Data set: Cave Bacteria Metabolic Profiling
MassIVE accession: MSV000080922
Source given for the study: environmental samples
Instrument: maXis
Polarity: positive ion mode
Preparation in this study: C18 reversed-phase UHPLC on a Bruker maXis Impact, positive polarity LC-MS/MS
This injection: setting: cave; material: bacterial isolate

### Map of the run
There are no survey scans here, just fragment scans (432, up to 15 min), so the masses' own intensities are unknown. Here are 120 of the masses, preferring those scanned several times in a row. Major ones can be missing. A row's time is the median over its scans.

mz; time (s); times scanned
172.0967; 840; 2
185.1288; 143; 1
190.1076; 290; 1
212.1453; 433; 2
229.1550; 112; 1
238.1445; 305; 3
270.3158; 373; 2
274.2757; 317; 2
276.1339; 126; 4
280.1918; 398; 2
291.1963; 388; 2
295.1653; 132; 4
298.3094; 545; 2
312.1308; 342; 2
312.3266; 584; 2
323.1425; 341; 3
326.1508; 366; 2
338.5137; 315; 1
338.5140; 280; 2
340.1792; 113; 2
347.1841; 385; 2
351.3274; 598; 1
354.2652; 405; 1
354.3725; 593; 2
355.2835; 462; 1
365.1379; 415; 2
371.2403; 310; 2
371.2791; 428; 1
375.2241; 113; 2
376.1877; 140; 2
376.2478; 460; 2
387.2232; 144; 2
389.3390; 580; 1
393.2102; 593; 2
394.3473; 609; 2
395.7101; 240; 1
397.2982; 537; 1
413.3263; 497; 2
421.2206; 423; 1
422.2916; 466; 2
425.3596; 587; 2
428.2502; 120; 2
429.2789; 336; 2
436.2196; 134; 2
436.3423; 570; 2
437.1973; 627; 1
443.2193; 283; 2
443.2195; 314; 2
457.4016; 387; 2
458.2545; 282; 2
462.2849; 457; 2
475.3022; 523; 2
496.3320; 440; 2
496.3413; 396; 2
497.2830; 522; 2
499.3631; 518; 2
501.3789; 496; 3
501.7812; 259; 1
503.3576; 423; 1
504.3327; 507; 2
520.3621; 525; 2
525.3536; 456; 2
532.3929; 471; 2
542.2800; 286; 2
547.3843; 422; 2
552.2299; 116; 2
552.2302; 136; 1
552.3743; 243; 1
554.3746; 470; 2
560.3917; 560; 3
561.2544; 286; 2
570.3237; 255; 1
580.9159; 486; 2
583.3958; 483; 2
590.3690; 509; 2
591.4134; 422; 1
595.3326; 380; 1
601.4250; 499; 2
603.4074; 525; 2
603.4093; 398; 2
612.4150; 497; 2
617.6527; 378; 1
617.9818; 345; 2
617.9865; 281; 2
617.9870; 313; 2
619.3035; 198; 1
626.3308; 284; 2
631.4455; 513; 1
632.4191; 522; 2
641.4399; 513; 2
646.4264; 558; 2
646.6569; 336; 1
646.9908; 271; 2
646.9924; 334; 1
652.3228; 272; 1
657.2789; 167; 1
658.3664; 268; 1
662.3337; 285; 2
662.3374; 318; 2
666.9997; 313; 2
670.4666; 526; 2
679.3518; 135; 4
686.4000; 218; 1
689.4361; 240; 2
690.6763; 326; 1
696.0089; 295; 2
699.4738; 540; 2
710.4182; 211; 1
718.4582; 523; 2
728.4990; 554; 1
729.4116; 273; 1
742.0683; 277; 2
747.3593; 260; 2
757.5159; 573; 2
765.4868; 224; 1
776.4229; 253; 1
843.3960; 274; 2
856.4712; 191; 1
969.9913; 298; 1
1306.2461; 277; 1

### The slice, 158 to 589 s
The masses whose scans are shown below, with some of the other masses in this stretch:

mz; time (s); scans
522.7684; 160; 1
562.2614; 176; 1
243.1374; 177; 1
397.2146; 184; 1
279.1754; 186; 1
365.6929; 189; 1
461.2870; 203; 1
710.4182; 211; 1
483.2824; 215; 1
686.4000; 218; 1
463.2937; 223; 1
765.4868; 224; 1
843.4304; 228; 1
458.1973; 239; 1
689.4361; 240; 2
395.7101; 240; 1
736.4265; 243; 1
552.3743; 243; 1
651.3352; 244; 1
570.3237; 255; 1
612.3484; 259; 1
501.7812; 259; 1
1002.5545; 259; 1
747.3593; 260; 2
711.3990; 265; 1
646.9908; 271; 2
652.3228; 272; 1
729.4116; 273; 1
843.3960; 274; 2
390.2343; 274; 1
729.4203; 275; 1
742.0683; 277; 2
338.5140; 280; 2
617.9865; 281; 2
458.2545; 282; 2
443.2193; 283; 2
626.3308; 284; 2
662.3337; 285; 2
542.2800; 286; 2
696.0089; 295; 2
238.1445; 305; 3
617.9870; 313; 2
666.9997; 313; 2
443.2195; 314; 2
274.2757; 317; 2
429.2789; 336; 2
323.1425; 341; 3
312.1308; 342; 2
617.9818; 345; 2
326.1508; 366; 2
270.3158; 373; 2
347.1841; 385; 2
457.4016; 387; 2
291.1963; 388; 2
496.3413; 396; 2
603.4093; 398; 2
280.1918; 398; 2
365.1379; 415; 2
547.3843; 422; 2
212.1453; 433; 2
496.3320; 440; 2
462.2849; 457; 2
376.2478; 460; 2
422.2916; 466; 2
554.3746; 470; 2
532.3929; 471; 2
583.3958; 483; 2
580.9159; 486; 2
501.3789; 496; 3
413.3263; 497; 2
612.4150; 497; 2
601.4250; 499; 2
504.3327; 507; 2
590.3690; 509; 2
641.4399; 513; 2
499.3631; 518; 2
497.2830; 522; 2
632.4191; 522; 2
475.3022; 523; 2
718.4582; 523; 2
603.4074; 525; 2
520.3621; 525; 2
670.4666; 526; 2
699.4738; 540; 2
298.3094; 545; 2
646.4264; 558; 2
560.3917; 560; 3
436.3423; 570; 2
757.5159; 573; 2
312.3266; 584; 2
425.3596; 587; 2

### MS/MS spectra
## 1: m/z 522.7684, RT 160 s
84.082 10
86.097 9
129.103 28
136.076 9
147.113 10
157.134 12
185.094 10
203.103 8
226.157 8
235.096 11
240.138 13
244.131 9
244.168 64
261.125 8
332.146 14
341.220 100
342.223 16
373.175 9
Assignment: By mass alone: 86.097 C5H12N+, 84.082 C5H10N+.

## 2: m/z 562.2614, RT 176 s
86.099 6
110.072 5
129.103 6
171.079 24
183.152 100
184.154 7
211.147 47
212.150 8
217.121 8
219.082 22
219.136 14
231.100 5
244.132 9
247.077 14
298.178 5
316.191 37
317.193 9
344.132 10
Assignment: Likely formula C23H39N5O9S ([M+H]+, ion C23H40N5O9S+). Class: Polypeptides.
Chance of each structure for C23H39N5O9S [M+H]+: CCC(C)C(NC(=O)C1CCCN1C(=O)C(CCSC)NC(=O)C(N)CC(=O)O)C(=O)NC(CO)C(=O)O (in silico) 11% | CSCCC(NC(=O)C(N)CC(=O)O)C(=O)N1CCCC1C(=O)NC(CC(C)C)C(=O)NC(CO)C(=O)O (in silico) 6% | not listed 83%
Peak formulas, by exact mass: 110.072 = C5H8N3+ | 129.103 = C6H13N2O+ | 211.147 = C16H19+ | 217.121 = C14H17O2+ | 344.132 = C15H22NO8+

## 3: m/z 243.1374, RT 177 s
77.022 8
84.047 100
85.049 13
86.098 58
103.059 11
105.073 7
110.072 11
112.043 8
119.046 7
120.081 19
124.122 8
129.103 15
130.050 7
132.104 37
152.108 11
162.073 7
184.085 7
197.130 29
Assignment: Precursor loses CH2O2 to 197.130. By mass alone: 86.098 C5H12N+.

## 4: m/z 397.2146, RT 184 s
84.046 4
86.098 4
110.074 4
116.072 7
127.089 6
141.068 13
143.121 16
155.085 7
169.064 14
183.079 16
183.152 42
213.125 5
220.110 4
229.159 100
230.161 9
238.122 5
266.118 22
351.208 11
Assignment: Precursor loses CH2O2 to 351.208. By mass alone: 116.072 C5H10NO2+.

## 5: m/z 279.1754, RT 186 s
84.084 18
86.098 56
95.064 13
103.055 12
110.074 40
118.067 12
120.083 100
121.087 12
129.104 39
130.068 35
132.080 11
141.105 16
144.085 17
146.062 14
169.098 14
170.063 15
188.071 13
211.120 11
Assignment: By mass alone: 129.104 C6H13N2O+, 86.098 C5H12N+.

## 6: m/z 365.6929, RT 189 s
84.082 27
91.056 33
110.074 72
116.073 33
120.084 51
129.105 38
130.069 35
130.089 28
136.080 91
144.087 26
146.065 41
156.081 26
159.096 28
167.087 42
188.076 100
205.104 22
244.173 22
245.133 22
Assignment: By mass alone: 84.082 C5H10N+.

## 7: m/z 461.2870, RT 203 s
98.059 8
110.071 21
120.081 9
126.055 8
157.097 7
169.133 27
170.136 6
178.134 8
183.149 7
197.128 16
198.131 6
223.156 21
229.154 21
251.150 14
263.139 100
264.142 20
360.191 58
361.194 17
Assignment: Ranked ion formulas (unconfirmed): C22H41N2O8+, score 0.14.

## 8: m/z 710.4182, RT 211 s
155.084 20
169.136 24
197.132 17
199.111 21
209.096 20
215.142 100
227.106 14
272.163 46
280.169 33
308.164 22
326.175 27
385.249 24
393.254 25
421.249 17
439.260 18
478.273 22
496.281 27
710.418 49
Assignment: Ranked ion formulas (unconfirmed): C43H56N3O6+, score 0.30; C36H60N3O11+, score 0.16; C34H64NO12S+, score 0.16.

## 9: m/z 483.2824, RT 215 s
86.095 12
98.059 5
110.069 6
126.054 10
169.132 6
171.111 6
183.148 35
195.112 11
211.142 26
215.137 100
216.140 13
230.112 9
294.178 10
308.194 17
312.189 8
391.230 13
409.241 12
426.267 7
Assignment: Ranked ion formulas (unconfirmed): C26H40N2NaO5+, score 0.09. By mass alone: 86.095 C5H12N+.

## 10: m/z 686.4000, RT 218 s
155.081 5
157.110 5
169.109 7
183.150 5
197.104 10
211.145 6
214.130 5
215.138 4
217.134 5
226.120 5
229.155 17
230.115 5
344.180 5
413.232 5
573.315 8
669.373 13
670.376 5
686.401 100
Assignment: Tentatively CCC(C)C(NC(=O)C1CCCN1C(=O)C(Cc1ccccc1)NC(=O)C1CCCN1C(=O)CNC(=O)C(N)CCCNC(=N)N)C(=O)O or a related isomer (C33H51N9O7, [M+H]+). Class: Polypeptides.
Peak formulas, by exact mass: 155.081 = C7H11N2O2+ | 169.109 = C7H13N4O+ | 183.150 = C10H19N2O+ | 211.145 = C11H19N2O2+ | 214.130 = C8H16N5O2+ | 217.134 = C13H17N2O+ | 229.155 = C11H21N2O3+ | 669.373 = C33H49N8O7+ (loss of NH3) | 686.401 = C33H52N9O7+ (precursor)

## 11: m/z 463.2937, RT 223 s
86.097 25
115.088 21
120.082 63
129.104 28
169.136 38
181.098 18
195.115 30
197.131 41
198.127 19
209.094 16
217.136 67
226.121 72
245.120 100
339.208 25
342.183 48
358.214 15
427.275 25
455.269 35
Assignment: Precursor loses 2 H2O to 427.275. By mass alone: 169.136 C9H17N2O+, 115.088 C5H11N2O+, 86.097 C5H12N+.

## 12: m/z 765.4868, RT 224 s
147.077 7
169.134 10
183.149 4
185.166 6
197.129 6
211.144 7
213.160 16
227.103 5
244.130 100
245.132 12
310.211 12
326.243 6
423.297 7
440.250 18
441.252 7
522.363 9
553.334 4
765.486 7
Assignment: Likely formula C37H64N8O9 ([M+H]+, ion C37H65N8O9+).
Peak formulas, by exact mass: 147.077 = C5H11N2O3+ | 169.134 = C9H17N2O+ | 183.149 = C10H19N2O+ | 185.166 = C10H21N2O+ | 197.129 = C10H17N2O2+ | 211.144 = C11H19N2O2+ | 213.160 = C11H21N2O2+ | 765.486 = C37H65N8O9+ (precursor)

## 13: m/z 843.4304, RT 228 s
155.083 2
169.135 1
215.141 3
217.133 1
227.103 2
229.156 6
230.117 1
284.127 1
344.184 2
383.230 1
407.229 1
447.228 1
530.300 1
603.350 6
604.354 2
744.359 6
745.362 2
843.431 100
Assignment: Best ion formula, uncertain: C38H60N8NaO12+. This ion alone may not settle the call.
Peak formulas, by exact mass: 169.135 = C9H17N2O+ | 843.431 = C38H60N8NaO12+ (precursor)

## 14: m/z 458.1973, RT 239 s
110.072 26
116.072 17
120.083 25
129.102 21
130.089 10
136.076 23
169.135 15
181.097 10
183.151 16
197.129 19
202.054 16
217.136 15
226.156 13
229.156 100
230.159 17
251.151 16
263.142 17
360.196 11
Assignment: By mass alone: 116.072 C5H10NO2+.

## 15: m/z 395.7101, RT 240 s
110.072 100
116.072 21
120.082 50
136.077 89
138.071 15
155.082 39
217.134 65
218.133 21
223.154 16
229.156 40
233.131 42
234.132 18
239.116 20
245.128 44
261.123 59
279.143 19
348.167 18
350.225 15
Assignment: By mass alone: 116.072 C5H10NO2+.

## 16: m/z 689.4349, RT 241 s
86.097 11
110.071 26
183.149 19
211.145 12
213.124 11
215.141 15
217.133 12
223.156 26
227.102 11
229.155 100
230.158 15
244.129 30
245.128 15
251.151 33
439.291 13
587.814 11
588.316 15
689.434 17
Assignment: Tentatively CC(C)CC(N)C(=O)NC(Cc1cnc[nH]1)C(=O)NC(CC(C)C)C(=O)N1CCCC1C(=O)NC(CC(C)C)C(=O)N1CCCC1C(=O)O or a related isomer (C34H56N8O7, [M+H]+).
Peak formulas, by exact mass: 86.097 = C5H12N+ | 110.071 = C5H8N3+ | 183.149 = C10H19N2O+ | 211.145 = C11H19N2O2+ | 213.124 = C10H17N2O3+ | 215.141 = C10H19N2O3+ | 217.133 = C13H17N2O+ | 588.316 = C28H42N7O7+ | 689.434 = C34H57N8O7+ (precursor)

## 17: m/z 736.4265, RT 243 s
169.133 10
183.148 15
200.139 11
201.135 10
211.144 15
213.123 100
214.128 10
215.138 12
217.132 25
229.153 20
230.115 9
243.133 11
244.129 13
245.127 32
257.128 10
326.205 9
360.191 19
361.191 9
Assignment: Unassigned.

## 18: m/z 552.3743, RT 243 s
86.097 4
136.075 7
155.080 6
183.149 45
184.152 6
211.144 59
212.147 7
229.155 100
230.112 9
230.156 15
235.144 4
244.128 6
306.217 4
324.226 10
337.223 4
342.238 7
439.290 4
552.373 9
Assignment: Likely formula C28H49N5O6 ([M+H]+, ion C28H50N5O6+).
Chance of each structure for C28H49N5O6 [M+H]+: CC(C)CC(N)C(=O)N1CCCC1C(=O)NC(CC(C)C)C(=O)N1CCCC1C(=O)NC(CC(C)C)C(=O)O 11% | CCC(C)C(N)C(=O)N1CCCC1C(=O)NC(C(=O)N1CCCC1C(=O)NC(C(=O)O)C(C)CC)C(C)CC (in silico) 4% | not listed 85%
Peak formulas, by exact mass: 136.075 = C8H10NO+ | 183.149 = C10H19N2O+ | 211.144 = C11H19N2O2+ | 229.155 = C11H21N2O3+ | 552.373 = C28H50N5O6+ (precursor)

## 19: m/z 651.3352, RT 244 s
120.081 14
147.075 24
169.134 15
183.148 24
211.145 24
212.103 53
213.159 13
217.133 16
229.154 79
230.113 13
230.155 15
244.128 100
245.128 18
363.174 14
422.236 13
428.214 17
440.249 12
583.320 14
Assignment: Likely formula C30H46N6O10 ([M+H]+, ion C30H47N6O10+). This scan alone may not settle the call.
Peak formulas, by exact mass: 120.081 = C8H10N+ | 169.134 = C9H17N2O+ | 183.148 = C10H19N2O+ | 211.145 = C11H19N2O2+ | 212.103 = C9H14N3O3+ | 217.133 = C13H17N2O+ | 229.154 = C11H21N2O3+ | 230.113 = C9H16N3O4+ | 244.128 = C10H18N3O4+ | 245.128 = C14H17N2O2+

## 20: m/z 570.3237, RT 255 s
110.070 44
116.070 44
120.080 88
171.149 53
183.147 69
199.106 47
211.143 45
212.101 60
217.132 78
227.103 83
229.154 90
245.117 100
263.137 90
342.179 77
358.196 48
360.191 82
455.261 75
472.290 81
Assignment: Likely formula C30H43N5O6 ([M+H]+, ion C30H44N5O6+). This scan alone may not settle the call.
Peak formulas, by exact mass: 110.070 = C5H8N3+ | 116.070 = C5H10NO2+ | 120.080 = C8H10N+ | 171.149 = C9H19N2O+ | 227.103 = C10H15N2O4+ | 229.154 = C11H21N2O3+ | 245.117 = C15H17O3+ | 358.196 = C16H28N3O6+ | 455.261 = C25H35N4O4+ | 472.290 = C25H38N5O4+ (loss of C5H6O2)

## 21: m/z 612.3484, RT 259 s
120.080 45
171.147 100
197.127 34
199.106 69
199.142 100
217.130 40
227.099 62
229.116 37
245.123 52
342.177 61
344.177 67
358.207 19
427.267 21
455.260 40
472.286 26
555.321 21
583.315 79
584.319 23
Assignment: Unknown.

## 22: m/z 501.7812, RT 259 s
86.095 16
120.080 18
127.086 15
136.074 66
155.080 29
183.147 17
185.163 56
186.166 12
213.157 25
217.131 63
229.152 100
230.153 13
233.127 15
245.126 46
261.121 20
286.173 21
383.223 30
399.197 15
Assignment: By mass alone: 86.095 C5H12N+.

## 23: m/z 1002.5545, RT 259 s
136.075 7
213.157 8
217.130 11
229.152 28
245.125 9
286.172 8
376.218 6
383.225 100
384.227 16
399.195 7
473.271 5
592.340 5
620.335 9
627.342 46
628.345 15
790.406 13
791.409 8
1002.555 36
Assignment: Likely formula C52H75N9O11 ([M+H]+, ion C52H76N9O11+).
Peak formulas, by exact mass: 217.130 = C8H17N4O3+

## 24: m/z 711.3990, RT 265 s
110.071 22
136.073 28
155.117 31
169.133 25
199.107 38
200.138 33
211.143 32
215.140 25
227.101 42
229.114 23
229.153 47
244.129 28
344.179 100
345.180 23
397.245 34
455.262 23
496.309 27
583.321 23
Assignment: Unassigned.

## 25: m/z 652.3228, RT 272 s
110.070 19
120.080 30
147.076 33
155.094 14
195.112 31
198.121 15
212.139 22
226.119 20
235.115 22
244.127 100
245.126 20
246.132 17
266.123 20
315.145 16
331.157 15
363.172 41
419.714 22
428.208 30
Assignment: No annotation.

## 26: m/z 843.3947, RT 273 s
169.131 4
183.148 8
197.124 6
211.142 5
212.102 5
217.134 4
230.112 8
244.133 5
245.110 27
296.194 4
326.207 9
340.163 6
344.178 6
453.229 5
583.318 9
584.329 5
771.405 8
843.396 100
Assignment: Best ion formula, uncertain: C41H56N8NaO10+. This ion alone may not settle the call.
Peak formulas, by exact mass: 169.131 = C7H18N2NaO+ | 217.134 = C13H17N2O+ | 843.396 = C41H56N8NaO10+ (precursor)

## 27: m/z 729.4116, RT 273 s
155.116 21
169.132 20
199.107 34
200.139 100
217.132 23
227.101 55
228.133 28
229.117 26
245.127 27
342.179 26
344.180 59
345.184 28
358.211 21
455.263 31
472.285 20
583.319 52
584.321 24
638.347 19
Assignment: Precursor loses C3H9NO2 to 638.347.

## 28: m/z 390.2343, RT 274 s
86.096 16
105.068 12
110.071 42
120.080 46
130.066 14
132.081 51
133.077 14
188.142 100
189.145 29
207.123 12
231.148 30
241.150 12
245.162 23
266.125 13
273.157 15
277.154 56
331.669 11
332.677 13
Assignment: Best ion formula, uncertain: C21H32N3O4+. This scan alone may not settle the call.
Peak formulas, by exact mass: 86.096 = C5H12N+ | 105.068 = C3H9N2O2+ | 110.071 = C5H8N3+ | 120.080 = C8H10N+ | 130.066 = C9H8N+ | 132.081 = C9H10N+ | 133.077 = C8H9N2+ | 231.148 = C14H19N2O+ | 273.157 = C16H21N2O2+ | 277.154 = C15H21N2O3+

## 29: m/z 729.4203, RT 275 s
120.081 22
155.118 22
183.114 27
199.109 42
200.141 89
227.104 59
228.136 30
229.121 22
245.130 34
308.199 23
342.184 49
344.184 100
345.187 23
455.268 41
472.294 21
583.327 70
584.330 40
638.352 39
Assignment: Precursor loses C3H9NO2 to 638.352.

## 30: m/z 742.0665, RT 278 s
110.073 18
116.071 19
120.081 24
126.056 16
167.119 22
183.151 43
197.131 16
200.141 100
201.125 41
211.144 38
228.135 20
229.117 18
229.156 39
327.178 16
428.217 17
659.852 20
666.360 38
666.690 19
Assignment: By mass alone: 116.071 C5H10NO2+.

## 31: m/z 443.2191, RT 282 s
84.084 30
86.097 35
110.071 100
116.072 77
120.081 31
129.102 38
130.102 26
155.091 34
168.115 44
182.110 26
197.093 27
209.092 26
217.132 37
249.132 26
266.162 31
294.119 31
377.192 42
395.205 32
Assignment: By mass alone: 116.072 C5H10NO2+, 86.097 C5H12N+.

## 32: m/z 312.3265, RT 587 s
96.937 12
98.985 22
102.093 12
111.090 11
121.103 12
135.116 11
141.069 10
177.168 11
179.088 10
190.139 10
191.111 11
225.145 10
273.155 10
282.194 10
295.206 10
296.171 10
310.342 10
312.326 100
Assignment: Best ion formula, uncertain: C20H42NO+. This scan alone may not settle the call.

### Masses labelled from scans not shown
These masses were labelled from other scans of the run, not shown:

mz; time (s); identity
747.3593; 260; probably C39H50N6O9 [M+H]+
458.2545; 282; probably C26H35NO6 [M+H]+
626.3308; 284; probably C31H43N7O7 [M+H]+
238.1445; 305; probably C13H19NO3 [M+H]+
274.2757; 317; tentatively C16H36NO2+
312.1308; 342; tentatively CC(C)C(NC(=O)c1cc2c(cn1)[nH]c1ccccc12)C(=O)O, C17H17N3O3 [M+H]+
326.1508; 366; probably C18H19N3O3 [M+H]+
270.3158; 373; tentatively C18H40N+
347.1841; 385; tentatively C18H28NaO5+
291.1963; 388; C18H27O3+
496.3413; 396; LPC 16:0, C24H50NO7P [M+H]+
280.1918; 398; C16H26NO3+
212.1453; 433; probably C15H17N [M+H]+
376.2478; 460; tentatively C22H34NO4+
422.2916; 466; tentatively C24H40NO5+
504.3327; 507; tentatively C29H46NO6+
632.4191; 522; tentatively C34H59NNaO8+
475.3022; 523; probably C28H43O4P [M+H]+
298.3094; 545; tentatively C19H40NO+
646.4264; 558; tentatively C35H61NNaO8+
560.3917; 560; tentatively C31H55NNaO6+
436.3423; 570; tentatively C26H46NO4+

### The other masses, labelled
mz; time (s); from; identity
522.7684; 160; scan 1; unassigned
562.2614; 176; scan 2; probably C23H39N5O9S [M+H]+
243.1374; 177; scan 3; unassigned
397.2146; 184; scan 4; unassigned
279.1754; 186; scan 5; unassigned
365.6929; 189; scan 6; unassigned
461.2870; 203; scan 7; unassigned
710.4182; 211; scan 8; unassigned
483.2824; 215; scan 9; unassigned
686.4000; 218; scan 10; tentatively CCC(C)C(NC(=O)C1CCCN1C(=O)C(Cc1ccccc1)NC(=O)C1CCCN1C(=O)CNC(=O)C(N)CCCNC(=N)N)C(=O)O or an isomer, C33H51N9O7 [M+H]+
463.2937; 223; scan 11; unassigned
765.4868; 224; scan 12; probably C37H64N8O9 [M+H]+
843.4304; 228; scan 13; tentatively C38H60N8NaO12+
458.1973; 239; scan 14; unassigned
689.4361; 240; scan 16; tentatively CC(C)CC(N)C(=O)NC(Cc1cnc[nH]1)C(=O)NC(CC(C)C)C(=O)N1CCCC1C(=O)NC(CC(C)C)C(=O)N1CCCC1C(=O)O or an isomer, C34H56N8O7 [M+H]+
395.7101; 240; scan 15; unassigned
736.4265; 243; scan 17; unassigned
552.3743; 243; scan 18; probably C28H49N5O6 [M+H]+
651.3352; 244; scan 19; probably C30H46N6O10 [M+H]+
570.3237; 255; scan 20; probably C30H43N5O6 [M+H]+
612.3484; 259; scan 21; unassigned
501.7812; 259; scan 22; unassigned
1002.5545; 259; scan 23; probably C52H75N9O11 [M+H]+
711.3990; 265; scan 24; unassigned
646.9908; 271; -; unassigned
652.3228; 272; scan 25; unassigned
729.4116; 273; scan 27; unassigned
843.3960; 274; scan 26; tentatively C41H56N8NaO10+
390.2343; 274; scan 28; tentatively C21H32N3O4+
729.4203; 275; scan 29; unassigned
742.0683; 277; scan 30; unassigned
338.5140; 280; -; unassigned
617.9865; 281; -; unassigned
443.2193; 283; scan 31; unassigned
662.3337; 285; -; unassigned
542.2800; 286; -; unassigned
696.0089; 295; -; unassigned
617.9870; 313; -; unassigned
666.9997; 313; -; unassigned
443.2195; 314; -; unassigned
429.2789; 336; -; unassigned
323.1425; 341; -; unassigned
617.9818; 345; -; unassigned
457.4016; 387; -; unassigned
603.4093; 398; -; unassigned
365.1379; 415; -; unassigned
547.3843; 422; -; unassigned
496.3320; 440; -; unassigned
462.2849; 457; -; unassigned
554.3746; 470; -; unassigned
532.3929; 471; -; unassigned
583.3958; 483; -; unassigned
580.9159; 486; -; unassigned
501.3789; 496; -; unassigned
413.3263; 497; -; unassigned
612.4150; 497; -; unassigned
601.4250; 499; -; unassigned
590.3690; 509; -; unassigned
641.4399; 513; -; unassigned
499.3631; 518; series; probably an ethoxylated polymer, in a series with steps of C2H4O
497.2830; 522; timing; probably [M+Na]+ of the molecule that gives 475.3022 (C28H43O4P)
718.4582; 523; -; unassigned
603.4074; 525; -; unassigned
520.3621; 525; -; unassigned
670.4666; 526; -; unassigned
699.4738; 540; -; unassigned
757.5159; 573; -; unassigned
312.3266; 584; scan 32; tentatively C20H42NO+
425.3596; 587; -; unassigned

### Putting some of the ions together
- At 523 s, 2 masses probably come from one molecule, C28H43O4P: 475.3022 [M+H]+ and 497.2830 [M+Na]+.